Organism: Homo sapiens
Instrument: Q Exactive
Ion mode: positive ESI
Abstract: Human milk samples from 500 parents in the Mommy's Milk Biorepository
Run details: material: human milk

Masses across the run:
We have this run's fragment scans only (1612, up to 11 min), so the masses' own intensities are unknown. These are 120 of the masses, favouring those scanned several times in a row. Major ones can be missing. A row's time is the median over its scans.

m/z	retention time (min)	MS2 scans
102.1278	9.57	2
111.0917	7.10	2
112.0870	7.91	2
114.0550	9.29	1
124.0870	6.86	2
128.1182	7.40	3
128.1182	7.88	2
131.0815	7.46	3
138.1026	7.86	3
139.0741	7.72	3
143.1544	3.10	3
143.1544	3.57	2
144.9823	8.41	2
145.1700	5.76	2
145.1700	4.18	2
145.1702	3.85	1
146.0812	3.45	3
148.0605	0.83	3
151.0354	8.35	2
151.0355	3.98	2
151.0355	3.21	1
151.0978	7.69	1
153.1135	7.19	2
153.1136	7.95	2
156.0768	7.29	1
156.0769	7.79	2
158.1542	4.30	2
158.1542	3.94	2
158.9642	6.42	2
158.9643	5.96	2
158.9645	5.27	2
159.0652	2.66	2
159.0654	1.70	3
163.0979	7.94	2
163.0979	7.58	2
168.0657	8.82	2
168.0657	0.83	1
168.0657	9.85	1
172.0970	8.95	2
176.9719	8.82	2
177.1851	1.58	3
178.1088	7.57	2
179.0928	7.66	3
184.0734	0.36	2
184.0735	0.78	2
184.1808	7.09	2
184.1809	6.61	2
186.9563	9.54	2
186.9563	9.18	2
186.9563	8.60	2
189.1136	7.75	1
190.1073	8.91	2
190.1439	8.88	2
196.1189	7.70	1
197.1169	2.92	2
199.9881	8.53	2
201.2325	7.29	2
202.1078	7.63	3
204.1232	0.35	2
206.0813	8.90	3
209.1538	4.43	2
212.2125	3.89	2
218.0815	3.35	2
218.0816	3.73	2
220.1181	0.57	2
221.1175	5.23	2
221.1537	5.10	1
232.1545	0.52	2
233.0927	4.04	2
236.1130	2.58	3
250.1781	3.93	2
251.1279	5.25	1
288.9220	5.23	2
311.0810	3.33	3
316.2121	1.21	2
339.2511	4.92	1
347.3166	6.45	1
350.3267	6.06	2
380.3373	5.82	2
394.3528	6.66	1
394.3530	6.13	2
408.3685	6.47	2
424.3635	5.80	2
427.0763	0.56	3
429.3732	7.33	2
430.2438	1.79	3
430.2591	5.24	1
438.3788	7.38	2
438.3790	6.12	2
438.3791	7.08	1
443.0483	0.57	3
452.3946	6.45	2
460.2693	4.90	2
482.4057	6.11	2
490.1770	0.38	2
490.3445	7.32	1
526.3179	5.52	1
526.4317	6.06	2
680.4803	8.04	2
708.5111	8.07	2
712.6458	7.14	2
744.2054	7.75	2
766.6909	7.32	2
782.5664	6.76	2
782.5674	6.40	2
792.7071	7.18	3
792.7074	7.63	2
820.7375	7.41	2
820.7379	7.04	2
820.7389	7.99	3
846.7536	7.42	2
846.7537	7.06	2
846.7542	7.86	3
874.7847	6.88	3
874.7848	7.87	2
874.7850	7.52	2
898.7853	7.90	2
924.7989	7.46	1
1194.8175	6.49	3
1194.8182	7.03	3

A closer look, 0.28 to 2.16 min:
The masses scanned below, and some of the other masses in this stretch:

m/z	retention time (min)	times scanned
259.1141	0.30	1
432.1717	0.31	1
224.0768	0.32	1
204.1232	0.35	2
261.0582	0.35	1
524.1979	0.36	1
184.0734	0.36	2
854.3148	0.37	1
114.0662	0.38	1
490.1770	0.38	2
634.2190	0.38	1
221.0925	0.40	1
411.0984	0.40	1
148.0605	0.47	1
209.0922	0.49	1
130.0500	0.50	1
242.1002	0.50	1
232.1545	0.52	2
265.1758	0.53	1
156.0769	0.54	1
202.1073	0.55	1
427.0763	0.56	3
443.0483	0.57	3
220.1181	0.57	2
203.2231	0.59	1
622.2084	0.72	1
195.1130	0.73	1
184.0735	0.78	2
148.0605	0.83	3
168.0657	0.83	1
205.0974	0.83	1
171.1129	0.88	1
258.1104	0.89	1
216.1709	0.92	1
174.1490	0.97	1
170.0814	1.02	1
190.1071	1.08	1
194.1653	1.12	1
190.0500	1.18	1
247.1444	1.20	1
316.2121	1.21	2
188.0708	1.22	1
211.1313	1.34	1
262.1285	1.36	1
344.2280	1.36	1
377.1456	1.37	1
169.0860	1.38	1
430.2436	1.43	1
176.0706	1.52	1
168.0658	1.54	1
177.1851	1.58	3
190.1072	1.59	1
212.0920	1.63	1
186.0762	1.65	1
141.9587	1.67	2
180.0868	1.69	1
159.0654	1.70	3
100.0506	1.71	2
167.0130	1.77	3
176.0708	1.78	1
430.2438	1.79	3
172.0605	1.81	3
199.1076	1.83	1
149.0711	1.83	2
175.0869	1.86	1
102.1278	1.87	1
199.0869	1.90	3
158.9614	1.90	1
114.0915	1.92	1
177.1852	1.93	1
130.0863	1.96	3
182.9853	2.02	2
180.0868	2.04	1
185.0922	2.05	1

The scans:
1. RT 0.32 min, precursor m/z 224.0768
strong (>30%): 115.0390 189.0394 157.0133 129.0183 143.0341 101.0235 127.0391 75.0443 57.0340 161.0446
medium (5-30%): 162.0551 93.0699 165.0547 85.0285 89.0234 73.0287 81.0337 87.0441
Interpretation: Tentative composition C7H14NO7+.
Peaks: m/z 189.0394 C7H9O6+ | m/z 161.0446 C6H9O5+ | m/z 157.0133 C6H5O5+ | m/z 143.0341 C6H7O4+ | m/z 129.0183 C5H5O4+ | m/z 127.0391 C6H7O3+ | m/z 115.0390 C5H7O3+ | m/z 101.0235 C4H5O3+ | m/z 89.0234 C3H5O3+ | m/z 87.0441 C4H7O2+ | m/z 85.0285 C4H5O2+ | m/z 81.0337 C5H5O+ | m/z 75.0443 C3H7O2+ | m/z 73.0287 C3H5O2+ | m/z 57.0340 C3H5O+

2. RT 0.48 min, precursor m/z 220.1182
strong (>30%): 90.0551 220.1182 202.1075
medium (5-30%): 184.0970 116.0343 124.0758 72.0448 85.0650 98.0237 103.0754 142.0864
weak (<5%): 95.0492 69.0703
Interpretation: Level 2: pantothenic acid | C9H17NO5 | [M+H]+ | CC(C)(CO)C(O)C(=O)NCCC(=O)O. Belongs to Organooxygen compounds.
Peaks: m/z 220.1182 precursor | m/z 202.1075 C9H16NO4+ | m/z 184.0970 C9H14NO3+ | m/z 142.0864 C7H12NO2+ | m/z 124.0758 C7H10NO+ | m/z 116.0343 C4H6NO3+ | m/z 103.0754 C5H11O2+ | m/z 98.0237 C4H4NO2+ | m/z 95.0492 C6H7O+ | m/z 90.0551 C3H8NO2+ | m/z 85.0650 C5H9O+ | m/z 72.0448 C3H6NO+ | m/z 69.0703 C5H9+

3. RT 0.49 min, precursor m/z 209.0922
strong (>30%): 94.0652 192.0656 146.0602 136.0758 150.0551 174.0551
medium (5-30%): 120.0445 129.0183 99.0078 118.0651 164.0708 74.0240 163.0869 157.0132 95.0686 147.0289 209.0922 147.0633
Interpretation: Kynurenine, C10H12N2O3, [M+H]+, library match (level 2). SMILES c1cccc(C(=O)CC(N)C(=O)O)c1N. Class: Organic oxygen compounds > Organooxygen compounds.
Peaks: m/z 209.0922 precursor | m/z 192.0656 C10H10NO3+ | m/z 174.0551 C10H8NO2+ | m/z 164.0708 C9H10NO2+ | m/z 163.0869 C9H11N2O+ | m/z 150.0551 C8H8NO2+ | m/z 146.0602 C9H8NO+ | m/z 136.0758 C8H10NO+ | m/z 120.0445 C7H6NO+ | m/z 118.0651 C8H8N+ | m/z 99.0078 C4H3O3+ | m/z 94.0652 C6H8N+ | m/z 74.0240 C2H4NO2+

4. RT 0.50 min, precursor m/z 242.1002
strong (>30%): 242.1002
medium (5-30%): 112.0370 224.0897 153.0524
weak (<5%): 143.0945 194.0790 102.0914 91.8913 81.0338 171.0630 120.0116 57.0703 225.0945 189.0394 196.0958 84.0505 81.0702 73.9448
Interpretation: Comes out with scan 2, and the two masses fit one molecule, C9H17NO5, as [M+H]+ there and [M+Na]+ here. Level 2: pantothenic acid | C9H17NO5 | [M+Na]+ | CC(C)(CO)C(O)C(=O)NCCC(=O)O. Belongs to Organic oxygen compounds / Organooxygen compounds.
Peaks: m/z 242.1002 precursor | m/z 224.0897 C9H15NNaO4+ | m/z 194.0790 C8H13NNaO3+ | m/z 171.0630 C6H12NaO4+ | m/z 153.0524 C6H10NaO3+ | m/z 112.0370 C3H7NNaO2+

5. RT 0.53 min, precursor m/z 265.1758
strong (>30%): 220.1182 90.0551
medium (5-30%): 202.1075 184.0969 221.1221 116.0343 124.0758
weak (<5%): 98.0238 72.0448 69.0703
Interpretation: Composition C11H25N2O5+; not identified further. Class: Carboxylic acids and derivatives.
Peaks: m/z 220.1182 C9H18NO5+ | m/z 202.1075 C9H16NO4+ | m/z 184.0969 C9H14NO3+ | m/z 124.0758 C7H10NO+ | m/z 116.0343 C4H6NO3+ | m/z 98.0238 C4H4NO2+ | m/z 90.0551 C3H8NO2+

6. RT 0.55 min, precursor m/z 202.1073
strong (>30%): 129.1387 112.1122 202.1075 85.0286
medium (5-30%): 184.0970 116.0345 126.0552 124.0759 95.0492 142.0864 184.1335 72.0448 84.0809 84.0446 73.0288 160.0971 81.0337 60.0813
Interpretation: Composition C9H16NO4+; not identified further.
Structure candidates for C9H17NO5 [M+H-H2O]+, most likely first: 0.12 pantothenic acid, CC(C)(CO)C(O)C(=O)NCCC(=O)O | 0.88 none of these
Peaks: m/z 202.1075 precursor | m/z 184.0970 C9H14NO3+ | m/z 160.0971 C7H14NO3+ | m/z 142.0864 C7H12NO2+ | m/z 126.0552 C6H8NO2+ | m/z 124.0759 C7H10NO+ | m/z 116.0345 C4H6NO3+ | m/z 112.1122 C7H14N+ | m/z 95.0492 C6H7O+ | m/z 85.0286 C4H5O2+ | m/z 84.0809 C5H10N+ | m/z 84.0446 C4H6NO+ | m/z 81.0337 C5H5O+ | m/z 73.0288 C3H5O2+ | m/z 72.0448 C3H6NO+ | m/z 60.0813 C3H10N+

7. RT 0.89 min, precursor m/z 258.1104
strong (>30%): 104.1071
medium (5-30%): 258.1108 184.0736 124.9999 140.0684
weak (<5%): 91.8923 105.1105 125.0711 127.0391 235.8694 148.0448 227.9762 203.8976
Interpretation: Composition C8H21NO6P+; not identified further. Class: Glycerophospholipids.
Peaks: m/z 258.1108 precursor | m/z 184.0736 C5H15NO4P+ | m/z 127.0391 C6H7O3+ | m/z 124.9999 C2H6O4P+ | m/z 104.1071 C5H14NO+

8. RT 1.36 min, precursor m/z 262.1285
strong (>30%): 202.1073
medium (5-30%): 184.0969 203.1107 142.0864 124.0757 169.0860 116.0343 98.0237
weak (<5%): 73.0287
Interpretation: Likely formula C11H19NO6 ([M+H]+, ion C11H20NO6+). Class: Carboxylic acids and derivatives.
Structure candidates for C11H19NO6 [M+H]+, most likely first: 0.12 CC(=O)OCC(C)(C)C(O)C(=O)NCCC(=O)O (in silico) | 0.05 CC(=O)OC(=O)CCNC(=O)C(O)C(C)(C)CO | 0.83 none of these
Peaks: m/z 202.1073 C9H16NO4+ | m/z 184.0969 C9H14NO3+ | m/z 169.0860 C9H13O3+ | m/z 142.0864 C7H12NO2+ | m/z 124.0757 C7H10NO+ | m/z 116.0343 C4H6NO3+ | m/z 98.0237 C4H4NO2+ | m/z 73.0287 C3H5O2+

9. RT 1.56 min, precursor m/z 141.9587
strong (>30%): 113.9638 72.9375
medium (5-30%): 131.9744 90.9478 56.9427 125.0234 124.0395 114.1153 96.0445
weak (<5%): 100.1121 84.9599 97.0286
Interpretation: Reads as inorganic or metal-containing ion.

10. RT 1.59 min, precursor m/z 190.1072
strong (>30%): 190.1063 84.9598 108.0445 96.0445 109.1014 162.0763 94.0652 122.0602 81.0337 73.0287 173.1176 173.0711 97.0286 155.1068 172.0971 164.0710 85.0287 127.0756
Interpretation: Mass differences fit H2O to 172.0971, C2H4 to 162.0763. Fragments with one fitting formula: 172.0971 C8H14NO3+, 162.0763 C6H12NO4+, 127.0756 C7H11O2+, 85.0287 C4H5O2+, 73.0287 C3H5O2+.

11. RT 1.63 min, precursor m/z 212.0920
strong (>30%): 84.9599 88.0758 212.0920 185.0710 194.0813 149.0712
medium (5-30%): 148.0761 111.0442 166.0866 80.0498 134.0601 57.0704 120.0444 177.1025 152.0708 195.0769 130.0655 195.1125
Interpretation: Mass differences fit H2O to 194.0813, CH2O2 to 166.0866, CH2O2 + H2O to 148.0761, C5H8O4 to 80.0498. Fragments with one fitting formula: 166.0866 C9H12NO2+, 152.0708 C8H10NO2+, 111.0442 C6H7O2+, 88.0758 C4H10NO+, 80.0498 C5H6N+.

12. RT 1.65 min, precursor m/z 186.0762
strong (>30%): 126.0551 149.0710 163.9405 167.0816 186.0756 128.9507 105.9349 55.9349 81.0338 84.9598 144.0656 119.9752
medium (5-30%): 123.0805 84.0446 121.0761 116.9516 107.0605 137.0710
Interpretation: Tentative composition C8H12NO4+. Much of the strong signal is not assigned to this ion.

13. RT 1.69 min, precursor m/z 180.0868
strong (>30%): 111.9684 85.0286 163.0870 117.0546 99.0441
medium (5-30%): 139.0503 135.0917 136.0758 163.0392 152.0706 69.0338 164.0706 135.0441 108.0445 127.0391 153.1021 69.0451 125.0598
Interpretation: Tentative composition C6H14NO5+. Much of the strong signal is not assigned to this ion.

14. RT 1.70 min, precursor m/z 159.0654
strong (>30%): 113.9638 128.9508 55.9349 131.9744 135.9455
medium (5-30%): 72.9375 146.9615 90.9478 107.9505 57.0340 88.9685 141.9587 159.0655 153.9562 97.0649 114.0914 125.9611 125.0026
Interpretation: Tentative composition C7H11O4+. May be an in-source fragment. Much of the strong signal is not assigned to this ion.

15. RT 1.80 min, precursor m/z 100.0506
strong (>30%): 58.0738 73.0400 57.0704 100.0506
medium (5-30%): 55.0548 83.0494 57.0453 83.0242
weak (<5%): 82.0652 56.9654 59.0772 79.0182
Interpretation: Likely formula C3H5N3O ([M+H]+, ion C3H6N3O+). Much of the strong signal is not assigned to this ion.

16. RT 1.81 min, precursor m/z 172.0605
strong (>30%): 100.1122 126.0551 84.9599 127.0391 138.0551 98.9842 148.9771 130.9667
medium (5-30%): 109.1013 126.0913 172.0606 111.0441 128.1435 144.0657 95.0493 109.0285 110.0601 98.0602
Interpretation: Composition C7H10NO4+; not identified further. A better scan would help confirm this.

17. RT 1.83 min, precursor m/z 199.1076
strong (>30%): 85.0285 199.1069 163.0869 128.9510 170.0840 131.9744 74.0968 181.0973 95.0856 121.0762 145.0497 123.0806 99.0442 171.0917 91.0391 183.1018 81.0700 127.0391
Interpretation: Mass differences fit H2O to 181.0973, 2 H2O to 163.0869. Fragments with one fitting formula: 127.0391 C6H7O3+, 123.0806 C8H11O+, 121.0762 C7H9N2+, 99.0442 C5H7O2+, 95.0856 C7H11+, 91.0391 C3H7O3+, 85.0285 C4H5O2+, 81.0700 C6H9+, 74.0968 C4H12N+.

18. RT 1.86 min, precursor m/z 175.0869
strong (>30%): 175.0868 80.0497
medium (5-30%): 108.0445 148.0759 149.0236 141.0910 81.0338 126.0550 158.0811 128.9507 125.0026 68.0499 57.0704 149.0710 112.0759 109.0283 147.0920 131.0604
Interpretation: Tentative composition C10H11N2O+.
Peaks: m/z 175.0868 precursor | m/z 149.0710 C8H9N2O+ | m/z 148.0759 C9H10NO+ | m/z 147.0920 C9H11N2+ | m/z 131.0604 C8H7N2+ | m/z 108.0445 C6H6NO+ | m/z 81.0338 C5H5O+ | m/z 80.0497 C5H6N+ | m/z 68.0499 C4H6N+

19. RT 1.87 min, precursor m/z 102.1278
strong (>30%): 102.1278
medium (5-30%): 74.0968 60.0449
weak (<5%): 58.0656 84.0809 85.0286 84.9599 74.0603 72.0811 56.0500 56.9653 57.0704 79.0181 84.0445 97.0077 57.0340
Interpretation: Likely formula C6H15N ([M+H]+, ion C6H16N+).

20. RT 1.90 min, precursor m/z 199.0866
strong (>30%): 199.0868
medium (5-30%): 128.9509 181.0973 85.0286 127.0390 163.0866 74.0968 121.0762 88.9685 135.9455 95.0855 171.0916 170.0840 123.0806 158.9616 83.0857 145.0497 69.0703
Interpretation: Mass differences fit CO to 171.0916. Fragments with one fitting formula: 171.0916 C11H11N2+, 121.0762 C7H9N2+, 95.0855 C7H11+, 83.0857 C6H11+, 74.0968 C4H12N+, 69.0703 C5H9+.

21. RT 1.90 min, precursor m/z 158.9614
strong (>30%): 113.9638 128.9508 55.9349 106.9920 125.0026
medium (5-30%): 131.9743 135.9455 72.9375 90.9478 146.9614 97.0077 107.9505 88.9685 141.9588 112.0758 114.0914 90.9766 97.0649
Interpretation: Reads as salt cluster ion.

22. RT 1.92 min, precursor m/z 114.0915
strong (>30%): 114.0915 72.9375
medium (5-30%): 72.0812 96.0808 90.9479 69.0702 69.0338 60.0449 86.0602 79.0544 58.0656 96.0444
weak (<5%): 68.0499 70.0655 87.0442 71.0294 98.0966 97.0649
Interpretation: Likely formula C6H11NO ([M+H]+, ion C6H12NO+).
Structure candidates for C6H11NO [M+H]+, most likely first: 0.13 Caprolactam, OC1=NCCCCC1 | 0.05 3-iminohexan-2-one, CCCC(=N)C(C)=O | 0.82 none of these
Peaks: m/z 114.0915 precursor | m/z 97.0649 C6H9O+ | m/z 96.0808 C6H10N+ | m/z 86.0602 C4H8NO+ | m/z 79.0544 C6H7+ | m/z 72.0812 C4H10N+ | m/z 70.0655 C4H8N+ | m/z 69.0702 C5H9+ | m/z 69.0338 C4H5O+ | m/z 68.0499 C4H6N+ | m/z 60.0449 C2H6NO+ | m/z 58.0656 C3H8N+

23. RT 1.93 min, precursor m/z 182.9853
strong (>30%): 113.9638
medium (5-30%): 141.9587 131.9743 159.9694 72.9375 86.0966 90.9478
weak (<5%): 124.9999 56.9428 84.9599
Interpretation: Reads as inorganic or metal-containing ion.

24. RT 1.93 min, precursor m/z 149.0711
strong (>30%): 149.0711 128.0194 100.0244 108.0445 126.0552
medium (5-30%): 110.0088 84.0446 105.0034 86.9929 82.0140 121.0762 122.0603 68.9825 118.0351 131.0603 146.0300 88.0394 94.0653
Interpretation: Composition C8H9N2O+; not identified further. This ion alone may not settle the call. Much of the strong signal is not assigned to this ion.

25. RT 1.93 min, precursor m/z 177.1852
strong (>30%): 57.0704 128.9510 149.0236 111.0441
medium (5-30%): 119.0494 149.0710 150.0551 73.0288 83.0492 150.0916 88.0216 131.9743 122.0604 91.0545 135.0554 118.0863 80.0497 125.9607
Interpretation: Tentative composition C10H25O2+. A better scan would help confirm this.

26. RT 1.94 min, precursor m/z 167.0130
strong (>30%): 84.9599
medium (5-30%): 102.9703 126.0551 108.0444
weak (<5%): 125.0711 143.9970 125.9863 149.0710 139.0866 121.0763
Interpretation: Likely calcium adduct ion: CaC5H7N2O2+.

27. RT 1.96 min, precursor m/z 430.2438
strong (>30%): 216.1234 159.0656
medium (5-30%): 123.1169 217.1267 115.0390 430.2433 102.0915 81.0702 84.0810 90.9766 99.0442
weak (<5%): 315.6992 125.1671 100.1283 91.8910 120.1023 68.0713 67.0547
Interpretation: Likely COC(=O)CCC(=O)OCCN1C(C)(C)CC(OC(=O)CCC(=O)OC)CC1(C)C (C21H35NO8, [M+H]+).
Structure candidates for C21H35NO8 [M+H]+, most likely first: 0.76 COC(=O)CCC(=O)OCCN1C(C)(C)CC(OC(=O)CCC(=O)OC)CC1(C)C | 0.24 none of these
Peaks: m/z 430.2433 precursor | m/z 216.1234 C10H18NO4+ | m/z 159.0656 C7H11O4+ | m/z 123.1169 C9H15+ | m/z 115.0390 C5H7O3+ | m/z 102.0915 C5H12NO+ | m/z 99.0442 C5H7O2+ | m/z 84.0810 C5H10N+ tetrahydropyridinium (piperidine type) | m/z 81.0702 C6H9+

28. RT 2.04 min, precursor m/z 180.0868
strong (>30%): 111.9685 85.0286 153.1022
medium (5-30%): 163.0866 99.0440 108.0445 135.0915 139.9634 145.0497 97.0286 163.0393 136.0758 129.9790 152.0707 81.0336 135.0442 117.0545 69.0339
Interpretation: Tentative composition C6H14NO5+. Much of the strong signal is not assigned to this ion.

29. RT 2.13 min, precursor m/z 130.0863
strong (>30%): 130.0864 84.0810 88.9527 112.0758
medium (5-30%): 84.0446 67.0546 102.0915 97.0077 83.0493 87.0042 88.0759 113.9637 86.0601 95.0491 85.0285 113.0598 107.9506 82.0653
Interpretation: Likely formula C6H11NO2 ([M+H]+, ion C6H12NO2+).
Peaks: m/z 130.0864 precursor | m/z 113.0598 C6H9O2+ | m/z 112.0758 C6H10NO+ | m/z 102.0915 C5H12NO+ | m/z 95.0491 C6H7O+ | m/z 88.0759 C4H10NO+ | m/z 86.0601 C4H8NO+ | m/z 85.0285 C4H5O2+ | m/z 84.0810 C5H10N+ | m/z 84.0446 C4H6NO+ | m/z 83.0493 C5H7O+ | m/z 82.0653 C5H8N+ | m/z 67.0546 C5H7+

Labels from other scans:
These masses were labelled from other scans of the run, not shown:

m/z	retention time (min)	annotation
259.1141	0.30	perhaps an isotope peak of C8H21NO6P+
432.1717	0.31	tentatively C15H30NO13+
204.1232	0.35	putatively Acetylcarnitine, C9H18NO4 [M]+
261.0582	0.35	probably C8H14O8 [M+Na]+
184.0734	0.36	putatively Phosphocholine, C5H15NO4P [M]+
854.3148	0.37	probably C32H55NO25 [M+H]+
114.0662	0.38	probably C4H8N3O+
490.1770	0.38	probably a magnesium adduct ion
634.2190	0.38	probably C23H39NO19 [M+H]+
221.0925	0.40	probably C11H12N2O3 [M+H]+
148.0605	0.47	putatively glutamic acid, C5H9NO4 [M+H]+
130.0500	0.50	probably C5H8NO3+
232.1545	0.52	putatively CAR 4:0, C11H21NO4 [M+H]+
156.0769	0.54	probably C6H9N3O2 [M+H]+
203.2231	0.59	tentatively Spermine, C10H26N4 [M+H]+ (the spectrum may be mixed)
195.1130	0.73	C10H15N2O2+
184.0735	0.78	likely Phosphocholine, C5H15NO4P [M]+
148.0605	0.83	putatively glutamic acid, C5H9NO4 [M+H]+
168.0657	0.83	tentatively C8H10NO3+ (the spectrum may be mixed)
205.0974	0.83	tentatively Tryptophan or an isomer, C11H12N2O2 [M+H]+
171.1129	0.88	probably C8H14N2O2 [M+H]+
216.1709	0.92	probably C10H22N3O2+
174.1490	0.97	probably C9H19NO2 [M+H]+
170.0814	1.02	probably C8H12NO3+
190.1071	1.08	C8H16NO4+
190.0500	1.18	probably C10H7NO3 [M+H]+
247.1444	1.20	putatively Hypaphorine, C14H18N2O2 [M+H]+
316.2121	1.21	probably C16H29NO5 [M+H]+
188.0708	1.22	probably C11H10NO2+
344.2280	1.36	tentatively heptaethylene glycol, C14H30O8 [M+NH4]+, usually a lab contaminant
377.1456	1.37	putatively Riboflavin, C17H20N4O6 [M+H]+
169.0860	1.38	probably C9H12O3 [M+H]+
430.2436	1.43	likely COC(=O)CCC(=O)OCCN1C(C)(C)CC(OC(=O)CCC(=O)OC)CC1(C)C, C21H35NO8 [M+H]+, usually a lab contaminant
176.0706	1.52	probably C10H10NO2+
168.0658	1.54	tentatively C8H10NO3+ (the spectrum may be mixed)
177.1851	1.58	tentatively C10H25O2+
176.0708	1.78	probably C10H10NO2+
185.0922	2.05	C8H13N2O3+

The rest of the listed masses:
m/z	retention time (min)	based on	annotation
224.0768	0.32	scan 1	tentatively C7H14NO7+
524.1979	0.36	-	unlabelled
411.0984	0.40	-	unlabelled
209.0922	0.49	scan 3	putatively Kynurenine, C10H12N2O3 [M+H]+
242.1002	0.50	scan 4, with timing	probably [M+Na]+ of the molecule that gives 220.1181 (putatively pantothenic acid)
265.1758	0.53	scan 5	C11H25N2O5+
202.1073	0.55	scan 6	C9H16NO4+
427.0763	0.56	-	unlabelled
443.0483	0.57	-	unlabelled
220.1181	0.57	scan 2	putatively pantothenic acid, C9H17NO5 [M+H]+
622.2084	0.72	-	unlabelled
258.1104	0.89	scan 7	C8H21NO6P+
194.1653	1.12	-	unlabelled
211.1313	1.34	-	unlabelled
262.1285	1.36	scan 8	probably C11H19NO6 [M+H]+
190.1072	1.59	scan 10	unlabelled
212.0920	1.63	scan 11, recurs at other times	unlabelled (perhaps background, or a peak's tail)
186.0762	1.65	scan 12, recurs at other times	tentatively C8H12NO4+ (the spectrum may be mixed) (perhaps background, or a peak's tail)
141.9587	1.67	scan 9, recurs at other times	probably an inorganic or metal-containing ion (perhaps background, or a peak's tail)
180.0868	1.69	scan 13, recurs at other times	tentatively C6H14NO5+ (the spectrum may be mixed) (perhaps background, or a peak's tail)
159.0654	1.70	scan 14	tentatively C7H11O4+ (the spectrum may be mixed)
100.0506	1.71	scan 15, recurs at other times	probably C3H5N3O [M+H]+ (the spectrum may be mixed) (perhaps background, or a peak's tail)
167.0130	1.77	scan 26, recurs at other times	probably a calcium adduct ion (perhaps background, or a peak's tail)
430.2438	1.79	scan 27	likely COC(=O)CCC(=O)OCCN1C(C)(C)CC(OC(=O)CCC(=O)OC)CC1(C)C, C21H35NO8 [M+H]+, usually a lab contaminant
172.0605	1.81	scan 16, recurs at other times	probably C7H10NO4+ (perhaps background, or a peak's tail)
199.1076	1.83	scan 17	unlabelled
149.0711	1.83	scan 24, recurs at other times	probably C8H9N2O+ (the spectrum may be mixed) (perhaps background, or a peak's tail)
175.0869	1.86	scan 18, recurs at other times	tentatively C10H11N2O+ (perhaps background, or a peak's tail)
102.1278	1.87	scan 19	probably C6H15N [M+H]+
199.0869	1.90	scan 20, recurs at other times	unlabelled (perhaps background, or a peak's tail)
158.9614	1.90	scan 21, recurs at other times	probably a salt cluster ion (perhaps background, or a peak's tail)
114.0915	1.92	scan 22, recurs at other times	probably C6H11NO [M+H]+ (perhaps background, or a peak's tail)
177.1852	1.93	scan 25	tentatively C10H25O2+
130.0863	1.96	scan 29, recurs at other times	probably C6H11NO2 [M+H]+ (perhaps background, or a peak's tail)
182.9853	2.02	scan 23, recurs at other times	probably an inorganic or metal-containing ion (perhaps background, or a peak's tail)
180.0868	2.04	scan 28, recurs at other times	tentatively C6H14NO5+ (the spectrum may be mixed) (perhaps background, or a peak's tail)

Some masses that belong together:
- At 0.57 min, 2 masses probably come from one molecule, putatively pantothenic acid (C9H17NO5): 220.1181 [M+H]+ and 242.1002 [M+Na]+.